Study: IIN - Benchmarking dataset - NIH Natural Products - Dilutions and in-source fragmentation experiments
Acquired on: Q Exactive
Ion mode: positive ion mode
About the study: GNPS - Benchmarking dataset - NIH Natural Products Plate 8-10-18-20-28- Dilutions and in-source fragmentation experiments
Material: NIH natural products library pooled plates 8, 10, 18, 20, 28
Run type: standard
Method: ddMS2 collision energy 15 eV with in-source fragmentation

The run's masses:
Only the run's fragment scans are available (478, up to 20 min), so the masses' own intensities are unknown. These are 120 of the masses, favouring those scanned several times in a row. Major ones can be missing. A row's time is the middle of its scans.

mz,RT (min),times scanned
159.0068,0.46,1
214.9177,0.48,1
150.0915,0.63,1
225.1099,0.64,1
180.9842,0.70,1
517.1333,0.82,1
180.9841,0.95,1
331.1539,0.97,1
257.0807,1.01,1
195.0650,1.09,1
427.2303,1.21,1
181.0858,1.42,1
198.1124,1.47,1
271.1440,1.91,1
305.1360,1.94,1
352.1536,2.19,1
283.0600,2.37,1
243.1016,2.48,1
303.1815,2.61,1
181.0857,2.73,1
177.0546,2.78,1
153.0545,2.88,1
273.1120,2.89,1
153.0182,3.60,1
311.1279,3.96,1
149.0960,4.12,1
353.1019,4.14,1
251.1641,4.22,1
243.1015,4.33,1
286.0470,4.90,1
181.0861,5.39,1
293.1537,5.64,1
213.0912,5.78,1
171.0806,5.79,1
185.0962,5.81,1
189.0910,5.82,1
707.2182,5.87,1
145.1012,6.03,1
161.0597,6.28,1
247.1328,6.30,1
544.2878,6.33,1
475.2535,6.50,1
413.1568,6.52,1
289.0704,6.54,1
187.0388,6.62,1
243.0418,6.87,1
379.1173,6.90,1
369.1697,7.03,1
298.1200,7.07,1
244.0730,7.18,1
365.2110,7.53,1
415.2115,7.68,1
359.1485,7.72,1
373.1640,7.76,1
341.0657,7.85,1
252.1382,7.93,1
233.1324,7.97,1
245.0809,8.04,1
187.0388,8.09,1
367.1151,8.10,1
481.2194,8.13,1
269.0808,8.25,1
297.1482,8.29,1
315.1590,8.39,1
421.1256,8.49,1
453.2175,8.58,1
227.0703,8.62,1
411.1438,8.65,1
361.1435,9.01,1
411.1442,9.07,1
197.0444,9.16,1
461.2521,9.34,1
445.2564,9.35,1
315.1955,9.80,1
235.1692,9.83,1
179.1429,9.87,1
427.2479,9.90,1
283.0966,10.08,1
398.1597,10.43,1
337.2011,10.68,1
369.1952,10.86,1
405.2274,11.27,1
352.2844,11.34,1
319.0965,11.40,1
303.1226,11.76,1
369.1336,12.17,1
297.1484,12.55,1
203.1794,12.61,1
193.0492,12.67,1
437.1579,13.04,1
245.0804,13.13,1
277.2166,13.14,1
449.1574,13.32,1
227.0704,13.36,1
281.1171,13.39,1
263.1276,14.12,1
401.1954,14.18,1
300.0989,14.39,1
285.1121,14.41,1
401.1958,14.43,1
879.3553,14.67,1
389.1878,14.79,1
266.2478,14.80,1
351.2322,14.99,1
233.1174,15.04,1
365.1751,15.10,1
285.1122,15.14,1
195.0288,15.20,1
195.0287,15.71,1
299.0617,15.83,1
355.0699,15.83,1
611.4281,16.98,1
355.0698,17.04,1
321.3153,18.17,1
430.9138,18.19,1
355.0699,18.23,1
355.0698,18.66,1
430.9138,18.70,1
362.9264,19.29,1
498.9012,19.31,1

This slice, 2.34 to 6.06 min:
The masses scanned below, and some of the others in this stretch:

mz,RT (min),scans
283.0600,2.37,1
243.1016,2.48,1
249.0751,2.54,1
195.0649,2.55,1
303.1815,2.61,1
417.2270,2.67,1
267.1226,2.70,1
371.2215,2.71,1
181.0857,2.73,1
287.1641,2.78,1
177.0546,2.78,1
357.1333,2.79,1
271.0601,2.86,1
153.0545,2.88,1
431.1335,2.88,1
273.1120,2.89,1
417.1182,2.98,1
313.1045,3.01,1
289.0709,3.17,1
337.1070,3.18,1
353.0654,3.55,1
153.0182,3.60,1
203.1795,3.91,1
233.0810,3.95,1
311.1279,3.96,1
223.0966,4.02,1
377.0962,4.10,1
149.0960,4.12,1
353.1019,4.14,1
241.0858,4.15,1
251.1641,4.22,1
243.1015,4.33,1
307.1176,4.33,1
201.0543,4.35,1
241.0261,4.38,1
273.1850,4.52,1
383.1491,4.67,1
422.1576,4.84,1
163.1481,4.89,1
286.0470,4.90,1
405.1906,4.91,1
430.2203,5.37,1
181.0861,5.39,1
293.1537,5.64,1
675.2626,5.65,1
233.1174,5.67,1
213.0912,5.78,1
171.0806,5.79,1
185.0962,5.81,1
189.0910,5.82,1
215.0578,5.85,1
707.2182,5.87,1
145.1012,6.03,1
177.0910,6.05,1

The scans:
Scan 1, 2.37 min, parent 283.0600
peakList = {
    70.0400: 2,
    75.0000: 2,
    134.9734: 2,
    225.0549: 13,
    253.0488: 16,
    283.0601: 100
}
Likely formula C16H10O5 ([M+H]+, ion C16H11O5+). Likely class: Isoflavonoids.
Peaks:
225.0549 C14H9O3+ (C2H2O2 lost)
253.0488 C15H9O4+ (CH2O lost)
283.0601 precursor
Structure candidates for C16H10O5 [M+H]+, most likely first:
Pseudobaptigenin, O=c1c(-c2ccc3c(c2)OCO3)coc2cc(O)ccc12 (38%)
Dehydromaackiain, Oc1ccc2c(c1)OCc1c-2oc2cc3c(cc12)OCO3 (4%)
3-(1,3-benzodioxol-5-yl)-6-hydroxychromen-2-one, O=c1oc2ccc(O)cc2cc1-c1ccc2c(c1)OCO2 (3%)
something else (55%)

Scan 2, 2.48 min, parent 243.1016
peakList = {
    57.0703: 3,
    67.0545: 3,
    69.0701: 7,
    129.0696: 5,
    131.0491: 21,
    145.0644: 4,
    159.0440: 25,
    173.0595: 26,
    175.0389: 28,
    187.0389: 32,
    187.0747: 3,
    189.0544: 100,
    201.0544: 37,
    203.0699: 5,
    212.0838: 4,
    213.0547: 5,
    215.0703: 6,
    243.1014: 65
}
Ion formula C15H15O3+; adduct and structure open. Likely class: Coumarins and derivatives.
Peaks:
69.0701 C5H9+
129.0696 C10H9+
131.0491 C9H7O+
145.0644 C10H9O+ (C5H6O2 lost)
159.0440 C10H7O2+ (C5H8O lost)
173.0595 C11H9O2+ (C4H6O lost)
175.0389 C10H7O3+ (C5H8 lost)
187.0389 C11H7O3+ (C4H8 lost)
189.0544 C11H9O3+ (C4H6 lost)
201.0544 C12H9O3+ (C3H6 lost)
203.0699 C12H11O3+ (C3H4 lost)
213.0547 C13H9O3+ (C2H6 lost)
215.0703 C13H11O3+ (C2H4 lost)
243.1014 precursor

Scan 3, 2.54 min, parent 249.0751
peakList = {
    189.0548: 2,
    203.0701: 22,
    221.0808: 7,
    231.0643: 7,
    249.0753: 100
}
Likely formula C13H12O5 ([M+H]+, ion C13H13O5+).
Peaks:
189.0548 C11H9O3+ (C2H4O2 lost)
203.0701 C12H11O3+ (CH2O2 lost)
221.0808 C12H13O4+ (CO lost)
231.0643 C13H11O4+ (H2O lost)
249.0753 precursor

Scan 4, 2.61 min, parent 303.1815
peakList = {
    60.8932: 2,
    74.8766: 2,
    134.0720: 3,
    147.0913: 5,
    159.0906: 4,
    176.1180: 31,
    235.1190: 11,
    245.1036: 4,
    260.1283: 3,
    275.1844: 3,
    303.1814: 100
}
Tentatively Aurantiamine, C=CC(C)(C)c1[nH]cnc1C=C1N=C(O)C(C(C)C)N=C1O (C16H22N4O2, [M+H]+). Likely class: Carboxylic acids and derivatives.
Peaks:
134.0720 C7H8N3+
147.0913 C9H11N2+
159.0906 C10H11N2+
176.1180 C10H14N3+
235.1190 C11H15N4O2+ (C5H8 lost)
245.1036 C12H13N4O2+ (C4H10 lost)
303.1814 precursor
Structure candidates for C16H22N4O2 [M+H]+, most likely first:
Aurantiamine, C=CC(C)(C)c1[nH]cnc1C=C1N=C(O)C(C(C)C)N=C1O (66%)
Viridamine, CC(C)=CCc1ncc(C=C2N=C(O)C(C(C)C)N=C2O)[nH]1 (12%)
something else (22%)

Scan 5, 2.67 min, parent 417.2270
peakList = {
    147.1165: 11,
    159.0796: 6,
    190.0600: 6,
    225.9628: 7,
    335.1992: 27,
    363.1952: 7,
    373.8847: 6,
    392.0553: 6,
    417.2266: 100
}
Likely formula C24H32O6 ([M+H]+, ion C24H33O6+).

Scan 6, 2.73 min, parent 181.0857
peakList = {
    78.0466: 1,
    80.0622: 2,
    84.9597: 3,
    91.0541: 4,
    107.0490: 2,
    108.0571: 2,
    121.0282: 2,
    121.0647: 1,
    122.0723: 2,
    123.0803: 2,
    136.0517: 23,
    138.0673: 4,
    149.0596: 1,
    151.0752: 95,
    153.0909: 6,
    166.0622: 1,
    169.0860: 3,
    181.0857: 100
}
Tentatively (2,4,5-trimethoxyphenyl)methanol, COc1cc(OC)c(OC)cc1CO (C10H14O4, [M+H-H2O]+). Likely class: Phenol ethers.
Peaks:
136.0517 C8H8O2+•
151.0752 C9H11O2+ (CH2O lost)
153.0909 C9H13O2+ (CO lost)
181.0857 precursor
Structure candidates for C10H14O4 [M+H-H2O]+, most likely first:
(2,4,5-trimethoxyphenyl)methanol, COc1cc(OC)c(OC)cc1CO (68%)
(2,3,6-trimethoxyphenyl)methanol, COc1ccc(OC)c(OC)c1CO (8%)
something else (24%)

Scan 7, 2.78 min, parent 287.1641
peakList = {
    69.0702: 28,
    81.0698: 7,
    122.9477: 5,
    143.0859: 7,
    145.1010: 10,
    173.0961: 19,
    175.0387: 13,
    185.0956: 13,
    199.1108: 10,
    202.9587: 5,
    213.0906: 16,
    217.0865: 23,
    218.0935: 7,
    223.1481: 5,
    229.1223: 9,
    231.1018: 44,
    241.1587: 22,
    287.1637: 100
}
Likely formula C18H22O3 ([M+H]+, ion C18H23O3+).
Peaks:
69.0702 C5H9+
81.0698 C6H9+
143.0859 C11H11+
145.1010 C11H13+
173.0961 C12H13O+
175.0387 C10H7O3+
185.0956 C13H13O+
199.1108 C14H15O+ (C4H8O2 lost)
213.0906 C14H13O2+ (C4H10O lost)
217.0865 C13H13O3+ (C5H10 lost)
218.0935 C13H14O3+•
223.1481 C17H19+ (CH2O2 + H2O lost)
229.1223 C15H17O2+ (C3H6O lost)
231.1018 C14H15O3+ (C4H8 lost)
241.1587 C17H21O+ (CH2O2 lost)
287.1637 precursor

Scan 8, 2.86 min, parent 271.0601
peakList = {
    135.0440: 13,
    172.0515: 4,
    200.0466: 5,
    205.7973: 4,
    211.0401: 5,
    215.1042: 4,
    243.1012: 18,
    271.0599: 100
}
Best ion formula, uncertain: C15H11O5+.

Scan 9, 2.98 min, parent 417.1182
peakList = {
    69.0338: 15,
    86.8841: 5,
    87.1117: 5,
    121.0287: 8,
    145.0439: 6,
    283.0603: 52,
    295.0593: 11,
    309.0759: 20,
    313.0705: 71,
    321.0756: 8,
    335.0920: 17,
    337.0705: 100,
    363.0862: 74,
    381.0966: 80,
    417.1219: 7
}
[M+H]+ of C21H20O9; a weak lead is CC1OC(c2c(O)cc3oc(-c4ccc(O)cc4)cc(=O)c3c2O)C(O)C(O)C1O or something close to it. Likely class: Flavonoids.
Peaks:
69.0338 C4H5O+
121.0287 C7H5O2+
283.0603 C16H11O5+
295.0593 C17H11O5+
309.0759 C18H13O5+
313.0705 C17H13O6+
321.0756 C19H13O5+
335.0920 C20H15O5+
337.0705 C19H13O6+
363.0862 C21H15O6+ (3 H2O lost)
381.0966 C21H17O7+ (2 H2O lost)
417.1219 precursor
Structure candidates for C21H20O9 [M+H]+, most likely first:
CC1OC(c2c(O)cc3oc(-c4ccc(O)cc4)cc(=O)c3c2O)C(O)C(O)C1O (35%)
something else (65%)

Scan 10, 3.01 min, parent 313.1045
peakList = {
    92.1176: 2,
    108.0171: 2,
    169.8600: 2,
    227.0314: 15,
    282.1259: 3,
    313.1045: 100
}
Likely formula C16H18O5 ([M+Na]+, ion C16H18NaO5+).
Peaks:
227.0314 C11H8NaO4+ (C5H10O lost)
313.1045 precursor

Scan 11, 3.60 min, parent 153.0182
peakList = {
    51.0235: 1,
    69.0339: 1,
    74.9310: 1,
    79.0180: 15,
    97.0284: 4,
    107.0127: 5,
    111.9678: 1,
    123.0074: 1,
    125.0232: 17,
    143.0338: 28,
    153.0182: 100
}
Ion formula C7H5O4+; adduct and structure open. Likely class: Benzene and substituted derivatives.
Peaks:
79.0180 C5H3O+ (C2H2O3 lost)
97.0284 C5H5O2+ (C2O2 lost)
125.0232 C6H5O3+ (CO lost)
153.0182 precursor

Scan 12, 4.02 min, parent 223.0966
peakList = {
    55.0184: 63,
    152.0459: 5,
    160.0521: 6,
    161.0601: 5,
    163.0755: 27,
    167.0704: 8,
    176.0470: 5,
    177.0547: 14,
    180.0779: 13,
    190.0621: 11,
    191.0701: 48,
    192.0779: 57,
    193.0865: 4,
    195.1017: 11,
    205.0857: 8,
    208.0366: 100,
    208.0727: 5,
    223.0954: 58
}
Tentatively 3,4,5-trimethoxycinnamic aldehyde, COc1cc(C=CC=O)cc(OC)c1OC (C12H14O4, [M+H]+). Likely class: Cinnamaldehydes.
Peaks:
55.0184 C3H3O+
161.0601 C10H9O2+ (C2H6O2 lost)
163.0755 C10H11O2+ (C2H4O2 lost)
167.0704 C9H11O3+ (C3H4O lost)
177.0547 C10H9O3+ (C2H6O lost)
180.0779 C10H12O3+•
190.0621 C11H10O3+•
191.0701 C11H11O3+ (CH4O lost)
192.0779 C11H12O3+•
193.0865 C11H13O3+ (CH2O lost)
195.1017 C11H15O3+ (CO lost)
205.0857 C12H13O3+ (H2O lost)
223.0954 precursor
Structure candidates for C12H14O4 [M+H]+, most likely first:
3,4,5-trimethoxycinnamic aldehyde, COc1cc(C=CC=O)cc(OC)c1OC (69%)
Apiole, C=CCc1cc(OC)c2c(c1OC)OCO2 (5%)
3-(2,4,5-Trimethoxyphenyl)-2-propenal, COc1cc(OC)c(OC)cc1C=CC=O (5%)
something else (21%)

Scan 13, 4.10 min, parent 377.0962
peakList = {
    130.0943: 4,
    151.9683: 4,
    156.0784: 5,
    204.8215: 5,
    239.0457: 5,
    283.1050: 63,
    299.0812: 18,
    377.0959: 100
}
[M+Na]+ of C16H22N2O3S2; probably Gliovictin, CSC1(CO)C(=O)N(C)C(Cc2ccccc2)(SC)C(=O)N1C or a near isomer. Likely class: Carboxylic acids and derivatives.
Peaks:
156.0784 C9H11NNa+
239.0457 C8H12N2NaO3S+
283.1050 C14H16N2NaO3+ (C2H6S2 lost)
377.0959 precursor

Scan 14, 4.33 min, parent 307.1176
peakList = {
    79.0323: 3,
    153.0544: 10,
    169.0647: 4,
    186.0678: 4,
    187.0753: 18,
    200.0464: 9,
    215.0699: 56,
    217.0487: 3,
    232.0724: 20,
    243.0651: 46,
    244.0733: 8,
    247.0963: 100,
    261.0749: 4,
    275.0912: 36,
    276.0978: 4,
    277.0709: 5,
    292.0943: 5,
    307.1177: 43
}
Likely formula C16H18O6 ([M+H]+, ion C16H19O6+).
Peaks:
153.0544 C8H9O3+
187.0753 C12H11O2+
215.0699 C13H11O3+ (C3H8O3 lost)
232.0724 C13H12O4+•
243.0651 C14H11O4+
247.0963 C14H15O4+ (C2H4O2 lost)
275.0912 C15H15O5+ (CH4O lost)
277.0709 C14H13O6+ (C2H6 lost)
307.1177 precursor
Structure candidates for C16H18O6 [M+H]+, most likely first:
COc1cc(-c2cc(OC)c(O)c(OC)c2)cc(OC)c1O (29%)
COc1cc(-c2cc(O)c(OC)c(OC)c2)cc(O)c1OC (11%)
4-(4-hydroxy-2,5-dimethoxyphenyl)-2,5-dimethoxyphenol, COc1cc(-c2cc(OC)c(O)cc2OC)c(OC)cc1O (7%)
something else (53%)

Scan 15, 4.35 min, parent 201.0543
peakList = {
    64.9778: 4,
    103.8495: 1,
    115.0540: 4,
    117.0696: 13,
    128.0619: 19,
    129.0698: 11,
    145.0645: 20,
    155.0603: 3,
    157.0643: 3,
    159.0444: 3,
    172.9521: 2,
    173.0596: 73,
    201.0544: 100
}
Ion formula C12H9O3+; adduct and structure open.
Peaks:
115.0540 C9H7+ (C3H2O3 lost)
117.0696 C9H9+ (C3O3 lost)
128.0619 C10H8+•
129.0698 C10H9+ (C2O3 lost)
145.0645 C10H9O+ (C2O2 lost)
173.0596 C11H9O2+ (CO lost)
201.0544 precursor

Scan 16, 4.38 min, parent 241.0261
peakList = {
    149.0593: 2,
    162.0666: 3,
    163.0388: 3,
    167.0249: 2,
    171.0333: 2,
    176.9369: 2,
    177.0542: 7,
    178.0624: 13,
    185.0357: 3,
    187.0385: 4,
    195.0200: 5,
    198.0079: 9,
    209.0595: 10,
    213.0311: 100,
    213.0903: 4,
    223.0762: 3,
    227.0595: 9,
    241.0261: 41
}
Ion formula C11H10ClO4+; adduct and structure open.
Peaks:
177.0542 C10H9O3+ (CHClO lost)
178.0624 C10H10O3+•
195.0200 C10H8ClO2+ (CH2O2 lost)
213.0311 C10H10ClO3+ (CO lost)
241.0261 precursor

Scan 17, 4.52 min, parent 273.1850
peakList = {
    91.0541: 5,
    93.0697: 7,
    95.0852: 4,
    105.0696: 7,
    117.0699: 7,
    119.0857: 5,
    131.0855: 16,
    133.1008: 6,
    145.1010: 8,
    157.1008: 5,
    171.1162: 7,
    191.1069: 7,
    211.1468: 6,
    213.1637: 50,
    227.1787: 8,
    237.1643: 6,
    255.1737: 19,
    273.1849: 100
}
Ion formula C18H25O2+; adduct and structure open.
Peaks:
91.0541 C7H7+
93.0697 C7H9+
95.0852 C7H11+
105.0696 C8H9+
117.0699 C9H9+
119.0857 C9H11+
131.0855 C10H11+
133.1008 C10H13+
145.1010 C11H13+
157.1008 C12H13+
171.1162 C13H15+
191.1069 C12H15O2+ (C6H10 lost)
213.1637 C16H21+ (C2H4O2 lost)
227.1787 C17H23+ (CH2O2 lost)
237.1643 C18H21+ (2 H2O lost)
255.1737 C18H23O+ (H2O lost)
273.1849 precursor

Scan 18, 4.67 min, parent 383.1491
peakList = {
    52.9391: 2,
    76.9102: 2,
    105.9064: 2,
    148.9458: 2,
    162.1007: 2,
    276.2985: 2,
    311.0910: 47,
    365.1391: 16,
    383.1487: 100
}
Ion formula C22H23O6+; adduct and structure open.
Peaks:
311.0910 C18H15O5+ (C4H8O lost)
365.1391 C22H21O5+ (H2O lost)
383.1487 precursor
Structure candidates for C22H22O6 [M+H]+, most likely first:
COc1ccc(-c2coc3cc(OC)c4c(c3c2=O)OC(C)(C)C(O)C4)cc1 (16%)
COCOc1cc2occ(-c3ccccc3)c(=O)c2c2c1CC(O)C(C)(C)O2 (6%)
something else (78%)

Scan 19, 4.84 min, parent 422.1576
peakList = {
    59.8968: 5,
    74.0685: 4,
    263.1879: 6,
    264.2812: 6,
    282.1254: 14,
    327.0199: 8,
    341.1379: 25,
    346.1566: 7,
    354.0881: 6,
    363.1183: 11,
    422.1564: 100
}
Best ion formula, uncertain: C22H25NNaO6+.

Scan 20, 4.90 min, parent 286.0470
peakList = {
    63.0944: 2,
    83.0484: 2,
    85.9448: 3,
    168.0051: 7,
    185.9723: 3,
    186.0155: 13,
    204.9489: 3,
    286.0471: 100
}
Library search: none. Candidate ion formulas, none certain: C11H13NO6P+, score 0.26.

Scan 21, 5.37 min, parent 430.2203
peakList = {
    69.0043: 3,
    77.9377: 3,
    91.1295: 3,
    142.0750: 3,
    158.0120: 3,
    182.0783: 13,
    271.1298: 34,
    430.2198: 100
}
Best ion formula, uncertain: C22H33NNaO6+.
Peaks:
182.0783 C7H13NNaO3+
271.1298 C15H20NaO3+
430.2198 precursor

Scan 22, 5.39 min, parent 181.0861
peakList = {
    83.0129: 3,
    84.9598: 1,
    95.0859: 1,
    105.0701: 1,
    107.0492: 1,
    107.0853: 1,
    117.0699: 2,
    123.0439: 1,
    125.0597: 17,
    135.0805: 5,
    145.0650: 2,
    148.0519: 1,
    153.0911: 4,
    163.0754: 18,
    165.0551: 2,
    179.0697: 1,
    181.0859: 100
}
[M+H]+ of C10H12O3; a weak lead is 6-ethyl-2,4-dihydroxy-3-methylbenzaldehyde, CCc1cc(O)c(C)c(O)c1C=O or something close to it.
Peaks:
83.0129 C4H3O2+ (C6H10O lost)
107.0492 C7H7O+ (C3H6O2 lost)
107.0853 C8H11+ (C2H2O3 lost)
117.0699 C9H9+ (CH2O2 + H2O lost)
123.0439 C7H7O2+ (C3H6O lost)
125.0597 C7H9O2+ (C3H4O lost)
135.0805 C9H11O+ (CH2O2 lost)
145.0650 C10H9O+ (2 H2O lost)
153.0911 C9H13O2+ (CO lost)
163.0754 C10H11O2+ (H2O lost)
165.0551 C9H9O3+ (CH4 lost)
181.0859 precursor
Structure candidates for C10H12O3 [M+H]+, most likely first:
6-ethyl-2,4-dihydroxy-3-methylbenzaldehyde, CCc1cc(O)c(C)c(O)c1C=O (41%)
2,4-Dihydroxy-3,5,6-trimethylbenzaldehyde, Cc1c(C)c(C=O)c(O)c(C)c1O (4%)
2-ethyl-4,6-dihydroxy-3-methylbenzaldehyde, CCc1c(C)c(O)cc(O)c1C=O (4%)
1-(2,4-dihydroxy-3-methylphenyl)propan-1-one, CCC(=O)c1ccc(O)c(C)c1O (3%)
something else (48%)

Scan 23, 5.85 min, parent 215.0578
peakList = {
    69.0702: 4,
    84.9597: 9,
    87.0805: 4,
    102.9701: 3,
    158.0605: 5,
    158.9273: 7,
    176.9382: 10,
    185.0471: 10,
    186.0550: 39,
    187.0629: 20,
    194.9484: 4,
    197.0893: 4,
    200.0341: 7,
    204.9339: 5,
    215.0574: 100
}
Reads as metal adduct ion.

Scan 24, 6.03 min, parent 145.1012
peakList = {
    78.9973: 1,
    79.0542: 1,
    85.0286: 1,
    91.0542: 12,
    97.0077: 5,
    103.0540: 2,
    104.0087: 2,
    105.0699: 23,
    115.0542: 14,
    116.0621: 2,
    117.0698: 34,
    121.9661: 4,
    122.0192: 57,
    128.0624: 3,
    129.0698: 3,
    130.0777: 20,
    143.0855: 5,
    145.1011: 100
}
Ion formula C11H13+; adduct and structure open.
Peaks:
91.0542 C7H7+ (C4H6 lost)
105.0699 C8H9+ (C3H4 lost)
115.0542 C9H7+ (C2H6 lost)
117.0698 C9H9+ (C2H4 lost)
129.0698 C10H9+ (CH4 lost)
130.0777 C10H10+•
145.1011 precursor
Structure candidates for C11H14O [M+H-H2O]+, most likely first:
4-methyl-1,2,3,4-tetrahydronaphthalen-1-ol, CC1CCC(O)c2ccccc21 (4%)
1-methyl-3,4-dihydro-2H-naphthalen-1-ol, CC1(O)CCCc2ccccc21 (4%)
2,2-dimethyl-1,3-dihydroinden-1-ol, CC1(C)Cc2ccccc2C1O (3%)
something else (89%)

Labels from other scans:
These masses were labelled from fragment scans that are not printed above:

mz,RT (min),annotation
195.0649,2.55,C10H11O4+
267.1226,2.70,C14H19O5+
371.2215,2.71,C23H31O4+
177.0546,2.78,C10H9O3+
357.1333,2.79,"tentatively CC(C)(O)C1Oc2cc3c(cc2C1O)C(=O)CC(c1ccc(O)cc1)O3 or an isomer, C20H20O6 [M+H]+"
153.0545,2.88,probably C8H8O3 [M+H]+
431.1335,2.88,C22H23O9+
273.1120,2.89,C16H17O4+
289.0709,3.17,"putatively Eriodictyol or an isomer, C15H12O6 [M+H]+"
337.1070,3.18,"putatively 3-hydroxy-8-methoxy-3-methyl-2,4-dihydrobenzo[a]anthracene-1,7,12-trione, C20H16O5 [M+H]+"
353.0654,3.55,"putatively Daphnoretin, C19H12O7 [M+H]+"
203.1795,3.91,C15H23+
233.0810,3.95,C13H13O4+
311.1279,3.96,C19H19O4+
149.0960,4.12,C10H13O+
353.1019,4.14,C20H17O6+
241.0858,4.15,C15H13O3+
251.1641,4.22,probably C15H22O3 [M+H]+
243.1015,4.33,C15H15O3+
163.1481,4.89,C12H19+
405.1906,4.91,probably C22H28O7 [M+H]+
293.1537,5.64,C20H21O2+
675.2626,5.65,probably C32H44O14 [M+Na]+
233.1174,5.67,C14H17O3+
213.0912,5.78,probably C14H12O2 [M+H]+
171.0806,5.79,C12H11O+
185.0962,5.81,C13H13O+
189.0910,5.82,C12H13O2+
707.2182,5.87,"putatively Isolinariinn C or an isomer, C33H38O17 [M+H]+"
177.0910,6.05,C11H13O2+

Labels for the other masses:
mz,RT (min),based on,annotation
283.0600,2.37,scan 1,probably C16H10O5 [M+H]+
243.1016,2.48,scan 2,C15H15O3+
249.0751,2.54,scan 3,probably C13H12O5 [M+H]+
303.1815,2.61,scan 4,"tentatively Aurantiamine, C16H22N4O2 [M+H]+"
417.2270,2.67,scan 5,probably C24H32O6 [M+H]+
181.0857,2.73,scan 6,"tentatively (2,4,5-trimethoxyphenyl)methanol, C10H14O4 [M+H-H2O]+"
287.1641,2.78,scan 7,probably C18H22O3 [M+H]+
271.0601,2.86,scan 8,tentatively C15H11O5+
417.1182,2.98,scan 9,"tentatively CC1OC(c2c(O)cc3oc(-c4ccc(O)cc4)cc(=O)c3c2O)C(O)C(O)C1O or an isomer, C21H20O9 [M+H]+"
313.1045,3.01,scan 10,probably C16H18O5 [M+Na]+
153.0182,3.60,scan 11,C7H5O4+
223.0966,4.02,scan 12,"tentatively 3,4,5-trimethoxycinnamic aldehyde, C12H14O4 [M+H]+"
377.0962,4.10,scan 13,"likely Gliovictin or an isomer, C16H22N2O3S2 [M+Na]+"
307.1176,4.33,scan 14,probably C16H18O6 [M+H]+
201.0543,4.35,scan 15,C12H9O3+
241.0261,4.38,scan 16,C11H10ClO4+
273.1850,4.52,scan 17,C18H25O2+
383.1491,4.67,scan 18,C22H23O6+
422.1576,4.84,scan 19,tentatively C22H25NNaO6+
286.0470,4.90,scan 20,unknown
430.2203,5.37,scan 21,tentatively C22H33NNaO6+
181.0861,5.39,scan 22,"tentatively 6-ethyl-2,4-dihydroxy-3-methylbenzaldehyde or an isomer, C10H12O3 [M+H]+"
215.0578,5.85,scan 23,probably a metal adduct ion
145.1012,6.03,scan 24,C11H13+